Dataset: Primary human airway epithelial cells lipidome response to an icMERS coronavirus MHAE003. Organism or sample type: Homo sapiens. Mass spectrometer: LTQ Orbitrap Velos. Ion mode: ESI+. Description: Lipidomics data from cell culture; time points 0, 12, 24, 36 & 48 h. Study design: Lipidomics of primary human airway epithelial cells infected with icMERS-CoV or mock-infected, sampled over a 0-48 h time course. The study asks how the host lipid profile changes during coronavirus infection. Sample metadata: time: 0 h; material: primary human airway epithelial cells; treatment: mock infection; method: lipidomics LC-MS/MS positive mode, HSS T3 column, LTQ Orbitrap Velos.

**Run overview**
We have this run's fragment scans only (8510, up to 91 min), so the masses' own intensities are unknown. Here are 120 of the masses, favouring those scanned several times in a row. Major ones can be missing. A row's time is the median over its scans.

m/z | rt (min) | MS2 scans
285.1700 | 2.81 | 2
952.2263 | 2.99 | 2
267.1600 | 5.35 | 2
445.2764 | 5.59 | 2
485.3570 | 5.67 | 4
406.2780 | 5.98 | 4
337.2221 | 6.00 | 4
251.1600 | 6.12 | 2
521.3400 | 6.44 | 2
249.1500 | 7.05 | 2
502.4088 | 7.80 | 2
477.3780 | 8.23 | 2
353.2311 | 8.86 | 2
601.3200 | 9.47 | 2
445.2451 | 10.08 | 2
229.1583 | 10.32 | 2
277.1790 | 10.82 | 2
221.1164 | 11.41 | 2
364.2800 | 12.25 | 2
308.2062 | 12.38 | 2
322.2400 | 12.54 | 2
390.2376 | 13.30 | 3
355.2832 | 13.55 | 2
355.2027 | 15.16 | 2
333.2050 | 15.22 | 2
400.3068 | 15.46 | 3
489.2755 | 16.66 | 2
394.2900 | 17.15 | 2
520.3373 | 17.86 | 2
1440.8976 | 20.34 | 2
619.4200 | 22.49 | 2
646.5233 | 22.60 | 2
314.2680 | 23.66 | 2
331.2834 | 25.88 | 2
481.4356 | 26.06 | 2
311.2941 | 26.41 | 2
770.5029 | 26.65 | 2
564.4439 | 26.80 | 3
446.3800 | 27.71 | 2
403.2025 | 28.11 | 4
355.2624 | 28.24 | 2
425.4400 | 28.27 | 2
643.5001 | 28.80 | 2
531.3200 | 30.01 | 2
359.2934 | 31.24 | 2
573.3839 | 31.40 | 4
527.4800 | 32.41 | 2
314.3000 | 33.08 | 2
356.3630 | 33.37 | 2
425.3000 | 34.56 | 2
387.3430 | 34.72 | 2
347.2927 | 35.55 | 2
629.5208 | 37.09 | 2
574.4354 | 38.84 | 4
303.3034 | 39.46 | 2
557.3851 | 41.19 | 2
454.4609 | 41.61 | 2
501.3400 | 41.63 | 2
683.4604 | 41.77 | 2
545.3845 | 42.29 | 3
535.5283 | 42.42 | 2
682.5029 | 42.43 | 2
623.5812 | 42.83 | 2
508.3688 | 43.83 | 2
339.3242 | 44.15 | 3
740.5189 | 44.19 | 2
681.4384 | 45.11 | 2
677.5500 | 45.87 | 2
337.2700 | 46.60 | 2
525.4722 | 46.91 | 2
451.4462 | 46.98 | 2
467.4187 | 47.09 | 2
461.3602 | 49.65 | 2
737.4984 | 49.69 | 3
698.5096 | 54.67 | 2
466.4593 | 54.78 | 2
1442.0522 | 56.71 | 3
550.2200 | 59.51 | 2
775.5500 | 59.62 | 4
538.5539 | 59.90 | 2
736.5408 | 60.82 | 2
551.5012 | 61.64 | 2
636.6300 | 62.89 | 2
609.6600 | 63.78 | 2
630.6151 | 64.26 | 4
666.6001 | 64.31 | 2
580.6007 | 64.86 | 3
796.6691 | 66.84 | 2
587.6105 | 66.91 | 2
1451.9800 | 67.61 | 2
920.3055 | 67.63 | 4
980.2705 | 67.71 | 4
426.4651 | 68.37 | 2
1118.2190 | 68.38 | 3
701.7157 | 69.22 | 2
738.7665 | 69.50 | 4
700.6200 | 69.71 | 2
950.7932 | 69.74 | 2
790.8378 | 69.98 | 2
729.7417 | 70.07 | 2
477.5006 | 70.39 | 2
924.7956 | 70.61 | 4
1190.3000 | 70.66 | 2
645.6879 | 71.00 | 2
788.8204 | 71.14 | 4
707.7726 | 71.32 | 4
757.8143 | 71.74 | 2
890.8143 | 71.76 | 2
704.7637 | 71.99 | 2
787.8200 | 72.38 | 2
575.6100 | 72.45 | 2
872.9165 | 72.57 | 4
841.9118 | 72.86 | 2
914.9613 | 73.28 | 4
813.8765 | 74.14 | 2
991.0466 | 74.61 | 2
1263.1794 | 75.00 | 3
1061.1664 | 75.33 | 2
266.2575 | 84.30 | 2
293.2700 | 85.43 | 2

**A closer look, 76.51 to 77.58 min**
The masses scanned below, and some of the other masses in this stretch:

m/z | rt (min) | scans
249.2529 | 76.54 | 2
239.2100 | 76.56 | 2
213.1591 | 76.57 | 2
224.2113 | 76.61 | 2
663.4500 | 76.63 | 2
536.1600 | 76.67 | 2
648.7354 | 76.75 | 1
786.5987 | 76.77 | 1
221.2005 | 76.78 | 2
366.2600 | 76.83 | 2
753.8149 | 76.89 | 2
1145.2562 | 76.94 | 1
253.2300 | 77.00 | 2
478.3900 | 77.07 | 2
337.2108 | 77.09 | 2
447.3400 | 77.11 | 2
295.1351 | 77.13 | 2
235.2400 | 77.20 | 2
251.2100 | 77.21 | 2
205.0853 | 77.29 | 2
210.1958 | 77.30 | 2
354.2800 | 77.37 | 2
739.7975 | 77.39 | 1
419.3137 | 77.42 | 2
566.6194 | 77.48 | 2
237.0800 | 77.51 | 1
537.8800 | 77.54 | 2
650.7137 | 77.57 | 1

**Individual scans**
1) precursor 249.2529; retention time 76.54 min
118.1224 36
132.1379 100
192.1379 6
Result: Fragments with one fitting formula: 132.1379 C7H18NO+, 118.1224 C6H16NO+. Formula: undetermined. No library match.

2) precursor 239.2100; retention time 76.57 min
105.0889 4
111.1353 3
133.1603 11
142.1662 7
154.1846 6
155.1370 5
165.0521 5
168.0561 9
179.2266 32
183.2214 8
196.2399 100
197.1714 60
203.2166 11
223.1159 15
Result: Composition C14H27N2O+; not identified further. A better scan would help confirm this. Some main peaks are unassigned, so the spectrum may be mixed.

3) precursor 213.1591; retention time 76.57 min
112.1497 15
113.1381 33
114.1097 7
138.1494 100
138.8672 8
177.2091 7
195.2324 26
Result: Composition C11H21N2O2+; not identified further. A better scan would help confirm this.

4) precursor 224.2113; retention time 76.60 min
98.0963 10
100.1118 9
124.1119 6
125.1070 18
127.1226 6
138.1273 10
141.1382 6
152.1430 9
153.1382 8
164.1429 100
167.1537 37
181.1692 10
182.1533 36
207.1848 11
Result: Ion C13H26N3+, likely [M+H]+ of C13H25N3; structure open. Estimated probability 0.87.
Peak formulas, by exact mass: 98.0963 C6H12N+ | 100.1118 C6H14N+ | 124.1119 C8H14N+ | 125.1070 C7H13N2+ | 127.1226 C7H15N2+ | 138.1273 C9H16N+ | 141.1382 C8H17N2+ | 152.1430 C10H18N+ | 153.1382 C9H17N2+ | 164.1429 C11H18N+ | 167.1537 C10H19N2+ | 181.1692 C11H21N2+ | 207.1848 C13H23N2+
Ranked candidates for C13H25N3 [M+H]+: CC(C)C1N2CC3(C)CN1CC(C)(C2)C3N: 0.11 | none of these: 0.89

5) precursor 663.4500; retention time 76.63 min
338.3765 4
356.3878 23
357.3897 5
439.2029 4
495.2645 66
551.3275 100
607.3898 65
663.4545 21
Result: [M+H]+ of C42H63O4P; best candidate, uncertain: Tris(2,4-di-tert-butylphenyl)phosphate, CC(C)(C)c1ccc(OP(=O)(Oc2ccc(C(C)(C)C)cc2C(C)(C)C)Oc2ccc(C(C)(C)C)cc2C(C)(C)C)c(C(C)(C)C)c1. Estimated probability 0.65.
Peak formulas, by exact mass: 439.2029 C26H32O4P+ | 495.2645 C30H40O4P+ | 551.3275 C34H48O4P+ | 607.3898 C38H56O4P+ | 663.4545 precursor
Ranked candidates for C42H63O4P [M+H]+: Tris(2,4-di-tert-butylphenyl)phosphate, CC(C)(C)c1ccc(OP(=O)(Oc2ccc(C(C)(C)C)cc2C(C)(C)C)Oc2ccc(C(C)(C)C)cc2C(C)(C)C)c(C(C)(C)C)c1: 0.65 | none of these: 0.35

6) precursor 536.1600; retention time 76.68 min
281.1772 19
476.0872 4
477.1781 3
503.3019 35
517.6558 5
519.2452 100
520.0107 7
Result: Reads as siloxane background ion. A better scan would help confirm this. Estimated probability 0.93.

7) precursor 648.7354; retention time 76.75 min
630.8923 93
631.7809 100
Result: Ion formula probably C45H94N+. A better scan would help confirm this.

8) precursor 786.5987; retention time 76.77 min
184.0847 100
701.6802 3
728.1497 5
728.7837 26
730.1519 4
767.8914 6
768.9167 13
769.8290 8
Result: Ion formula probably C44H85NO8P+. Estimated probability 0.58.

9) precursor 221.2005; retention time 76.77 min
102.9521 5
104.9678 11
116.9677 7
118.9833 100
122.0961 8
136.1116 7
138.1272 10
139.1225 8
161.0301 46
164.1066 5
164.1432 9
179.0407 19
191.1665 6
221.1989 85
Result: Fragments with one fitting formula: 164.1432 C11H18N+, 139.1225 C8H15N2+, 138.1272 C9H16N+, 136.1116 C9H14N+, 122.0961 C8H12N+. Formula: undetermined. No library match.

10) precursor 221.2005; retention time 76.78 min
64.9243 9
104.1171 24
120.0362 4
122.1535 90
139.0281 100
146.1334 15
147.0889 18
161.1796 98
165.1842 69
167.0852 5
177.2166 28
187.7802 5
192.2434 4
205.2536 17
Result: Ion formula probably C14H25N2+. Another ion of the same compound would help confirm this. Some main peaks are unassigned, so the spectrum may be mixed.

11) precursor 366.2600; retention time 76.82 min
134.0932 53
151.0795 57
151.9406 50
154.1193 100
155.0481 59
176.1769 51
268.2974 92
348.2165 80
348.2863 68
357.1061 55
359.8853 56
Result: Ion formula probably C21H36NO4+. A better scan would help confirm this.

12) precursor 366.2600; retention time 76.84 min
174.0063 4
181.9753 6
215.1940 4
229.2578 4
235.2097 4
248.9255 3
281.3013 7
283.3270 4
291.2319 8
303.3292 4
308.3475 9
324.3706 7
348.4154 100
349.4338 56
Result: Ion formula probably C21H36NO4+. A better scan would help confirm this. Some main peaks are unassigned, so the spectrum may be mixed.

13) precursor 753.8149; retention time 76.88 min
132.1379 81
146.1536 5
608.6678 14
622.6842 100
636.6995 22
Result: Fragments with one fitting formula: 146.1536 C8H20NO+, 132.1379 C7H18NO+. Formula: undetermined. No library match.

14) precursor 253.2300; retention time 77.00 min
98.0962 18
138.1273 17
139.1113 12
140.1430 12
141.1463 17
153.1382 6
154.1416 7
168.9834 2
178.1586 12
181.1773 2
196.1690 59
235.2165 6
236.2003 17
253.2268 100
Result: Formula: undetermined. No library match.

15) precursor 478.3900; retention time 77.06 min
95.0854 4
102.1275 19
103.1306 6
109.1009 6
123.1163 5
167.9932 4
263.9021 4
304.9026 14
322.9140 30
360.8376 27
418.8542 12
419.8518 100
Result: Fragments with one fitting formula: 109.1009 C8H13+, 102.1275 C6H16N+. Formula: undetermined. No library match.

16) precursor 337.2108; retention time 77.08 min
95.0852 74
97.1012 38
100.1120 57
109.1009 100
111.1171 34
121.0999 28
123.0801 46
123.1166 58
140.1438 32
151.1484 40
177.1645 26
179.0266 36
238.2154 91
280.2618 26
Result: Ion formula probably C18H29N2O4+. A better scan would help confirm this. Estimated probability 0.66.
Peak formulas, by exact mass: 95.0852 C7H11+ | 97.1012 C7H13+ | 100.1120 C6H14N+ | 109.1009 C8H13+ | 111.1171 C8H15+ | 121.0999 C9H13+ | 123.0801 C8H11O+ | 123.1166 C9H15+ | 140.1438 C9H18N+ | 151.1484 C11H19+ | 177.1645 C13H21+ | 238.2154 C15H28NO+

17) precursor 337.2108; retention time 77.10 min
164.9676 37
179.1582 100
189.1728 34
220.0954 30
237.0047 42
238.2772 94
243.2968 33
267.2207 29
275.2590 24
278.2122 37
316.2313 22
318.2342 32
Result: Ion formula probably C18H29N2O4+. A better scan would help confirm this. Some main peaks are unassigned, so the spectrum may be mixed.

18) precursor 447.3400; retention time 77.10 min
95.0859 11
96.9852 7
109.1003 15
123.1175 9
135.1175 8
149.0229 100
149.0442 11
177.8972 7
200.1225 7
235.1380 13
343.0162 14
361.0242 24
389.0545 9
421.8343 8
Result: Fragments with one fitting formula: 135.1175 C10H15+, 123.1175 C9H15+, 109.1003 C8H13+, 95.0859 C7H11+. Formula: undetermined. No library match.

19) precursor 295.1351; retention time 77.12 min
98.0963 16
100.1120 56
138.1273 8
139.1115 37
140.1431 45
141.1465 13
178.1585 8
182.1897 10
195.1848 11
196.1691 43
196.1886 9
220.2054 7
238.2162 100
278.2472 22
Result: Formula: undetermined. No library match.

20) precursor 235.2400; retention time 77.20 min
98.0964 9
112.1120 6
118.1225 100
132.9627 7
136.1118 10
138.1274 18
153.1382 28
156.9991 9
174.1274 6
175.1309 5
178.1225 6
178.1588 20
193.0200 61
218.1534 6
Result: Possibly a dimer of the ion at 118.1225. Formula: undetermined. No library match.

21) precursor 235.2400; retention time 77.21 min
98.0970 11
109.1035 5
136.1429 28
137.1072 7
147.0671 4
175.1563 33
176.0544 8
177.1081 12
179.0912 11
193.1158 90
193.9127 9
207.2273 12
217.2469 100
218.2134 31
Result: Losses from the precursor: NH3 to 218.2134. Formula: undetermined. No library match.

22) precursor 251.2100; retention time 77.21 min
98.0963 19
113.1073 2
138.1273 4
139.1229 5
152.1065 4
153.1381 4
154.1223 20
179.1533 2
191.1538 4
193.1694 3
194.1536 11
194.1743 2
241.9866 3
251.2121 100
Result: Tentative formulas, best first: C15H27N2O+, score 0.84. Top candidate: [M+H]+ of C15H26N2O. Under C15H27N2O+: fragments: 194.1536 C12H20NO+, 193.1694 C12H21N2+, 191.1538 C12H19N2+, 179.1533 C11H19N2+, 154.1223 C9H16NO+, 153.1381 C9H17N2+, 152.1065 C9H14NO+, 139.1229 C8H15N2+, 138.1273 C9H16N+, 113.1073 C6H13N2+, 98.0963 C6H12N+. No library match.

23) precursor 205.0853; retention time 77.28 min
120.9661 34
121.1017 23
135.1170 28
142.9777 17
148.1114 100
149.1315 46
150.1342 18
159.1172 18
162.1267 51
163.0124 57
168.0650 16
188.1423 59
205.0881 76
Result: Ion formula probably C12H13O3+. A better scan would help confirm this.

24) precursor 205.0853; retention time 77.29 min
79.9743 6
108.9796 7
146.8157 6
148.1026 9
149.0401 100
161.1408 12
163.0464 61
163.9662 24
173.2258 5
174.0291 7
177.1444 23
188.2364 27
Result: Ion formula probably C12H13O3+. A better scan would help confirm this. Some main peaks are unassigned, so the spectrum may be mixed.

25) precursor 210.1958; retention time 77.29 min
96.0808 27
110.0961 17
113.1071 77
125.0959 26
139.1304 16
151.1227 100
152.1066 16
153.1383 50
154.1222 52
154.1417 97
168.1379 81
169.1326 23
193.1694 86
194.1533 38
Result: Ion C12H24N3+, likely [M+H]+ of C12H23N3; structure open. A better scan would help confirm this. Estimated probability 0.79.
Peak formulas, by exact mass: 96.0808 C6H10N+ | 110.0961 C7H12N+ | 113.1071 C6H13N2+ | 151.1227 C9H15N2+ | 153.1383 C9H17N2+ | 193.1694 C12H21N2+

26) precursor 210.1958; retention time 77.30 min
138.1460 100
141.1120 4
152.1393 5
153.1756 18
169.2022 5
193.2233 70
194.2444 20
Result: Composition C12H24N3+; not identified further. A better scan would help confirm this. Some main peaks are unassigned, so the spectrum may be mixed.

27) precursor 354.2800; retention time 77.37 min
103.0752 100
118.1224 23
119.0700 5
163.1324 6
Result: Fragments with one fitting formula: 163.1324 C8H19O3+, 119.0700 C5H11O3+, 118.1224 C6H16NO+. Formula: undetermined. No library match.

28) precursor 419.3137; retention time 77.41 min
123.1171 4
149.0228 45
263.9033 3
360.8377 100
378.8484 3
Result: Ion C26H43O4+, likely [M+H]+ of C26H42O4; structure open. Some main peaks are unassigned, so the spectrum may be mixed.

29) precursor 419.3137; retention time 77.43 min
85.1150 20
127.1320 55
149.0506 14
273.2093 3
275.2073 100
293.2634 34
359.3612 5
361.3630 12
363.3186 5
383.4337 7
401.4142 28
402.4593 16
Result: Ion formula probably C26H43O4+. A better scan would help confirm this. Some main peaks are unassigned, so the spectrum may be mixed.

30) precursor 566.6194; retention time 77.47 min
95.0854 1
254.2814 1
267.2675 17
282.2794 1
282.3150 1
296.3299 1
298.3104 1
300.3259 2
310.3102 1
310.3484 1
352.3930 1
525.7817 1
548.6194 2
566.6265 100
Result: Tentative formulas, best first: C38H80NO+, score 0.73. Top candidate: [M+H]+ of C38H79NO. Under C38H80NO+: assigned ions: 352.3930 C24H50N+, 300.3259 C19H42NO+, 298.3104 C19H40NO+, 296.3299 C20H42N+, 282.3150 C19H40N+, 267.2675 C18H35O+, 95.0854 C7H11+. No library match.

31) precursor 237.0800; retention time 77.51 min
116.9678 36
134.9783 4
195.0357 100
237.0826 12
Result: Reads as inorganic or metal-containing ion. Estimated probability 0.93.

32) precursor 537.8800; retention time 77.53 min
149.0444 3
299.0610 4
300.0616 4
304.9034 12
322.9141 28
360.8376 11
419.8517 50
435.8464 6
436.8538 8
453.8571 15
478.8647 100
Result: Reads as inorganic or metal-containing ion. Estimated probability 0.80.

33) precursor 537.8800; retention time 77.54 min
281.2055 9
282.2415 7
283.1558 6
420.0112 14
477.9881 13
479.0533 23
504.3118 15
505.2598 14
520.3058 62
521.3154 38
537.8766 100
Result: Reads as inorganic or metal-containing ion. A better scan would help confirm this. Estimated probability 0.78.

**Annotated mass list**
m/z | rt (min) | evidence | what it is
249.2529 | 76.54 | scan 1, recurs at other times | not assigned (perhaps background, or a peak's tail)
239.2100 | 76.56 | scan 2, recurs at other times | probably C14H27N2O+ (the spectrum may be mixed) (perhaps background, or a peak's tail)
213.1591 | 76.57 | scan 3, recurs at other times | probably C11H21N2O2+ (perhaps background, or a peak's tail)
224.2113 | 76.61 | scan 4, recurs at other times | probably C13H25N3 [M+H]+ (perhaps background, or a peak's tail)
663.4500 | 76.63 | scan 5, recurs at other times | tentatively Tris(2,4-di-tert-butylphenyl)phosphate, C42H63O4P [M+H]+, usually a lab contaminant (perhaps background, or a peak's tail)
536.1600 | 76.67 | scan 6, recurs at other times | probably a siloxane background ion (perhaps background, or a peak's tail)
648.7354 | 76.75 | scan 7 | tentatively C45H94N+
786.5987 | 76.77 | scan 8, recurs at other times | tentatively C44H85NO8P+ (perhaps background, or a peak's tail)
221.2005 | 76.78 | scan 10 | tentatively C14H25N2+ (the spectrum may be mixed)
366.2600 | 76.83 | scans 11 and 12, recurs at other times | tentatively C21H36NO4+ (perhaps background, or a peak's tail)
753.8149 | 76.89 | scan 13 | not assigned
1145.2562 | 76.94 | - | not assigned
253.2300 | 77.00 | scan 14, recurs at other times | not assigned (perhaps background, or a peak's tail)
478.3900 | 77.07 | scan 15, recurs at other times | not assigned (perhaps background, or a peak's tail)
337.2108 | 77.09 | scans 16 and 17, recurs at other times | tentatively C18H29N2O4+ (perhaps background, or a peak's tail)
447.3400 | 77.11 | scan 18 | not assigned
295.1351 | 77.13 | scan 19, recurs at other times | not assigned (perhaps background, or a peak's tail)
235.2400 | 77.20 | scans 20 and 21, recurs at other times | not assigned (perhaps background, or a peak's tail)
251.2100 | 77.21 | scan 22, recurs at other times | not assigned (perhaps background, or a peak's tail)
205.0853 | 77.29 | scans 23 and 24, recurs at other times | tentatively C12H13O3+ (perhaps background, or a peak's tail)
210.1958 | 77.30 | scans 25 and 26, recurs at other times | probably C12H23N3 [M+H]+ (perhaps background, or a peak's tail)
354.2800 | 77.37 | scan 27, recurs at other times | not assigned (perhaps background, or a peak's tail)
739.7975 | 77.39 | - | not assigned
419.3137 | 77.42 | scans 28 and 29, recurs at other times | probably C26H42O4 [M+H]+ (the spectrum may be mixed) (perhaps background, or a peak's tail)
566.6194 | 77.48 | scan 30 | not assigned
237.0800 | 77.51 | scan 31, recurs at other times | probably an inorganic or metal-containing ion (perhaps background, or a peak's tail)
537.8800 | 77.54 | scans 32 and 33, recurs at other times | probably an inorganic or metal-containing ion (perhaps background, or a peak's tail)
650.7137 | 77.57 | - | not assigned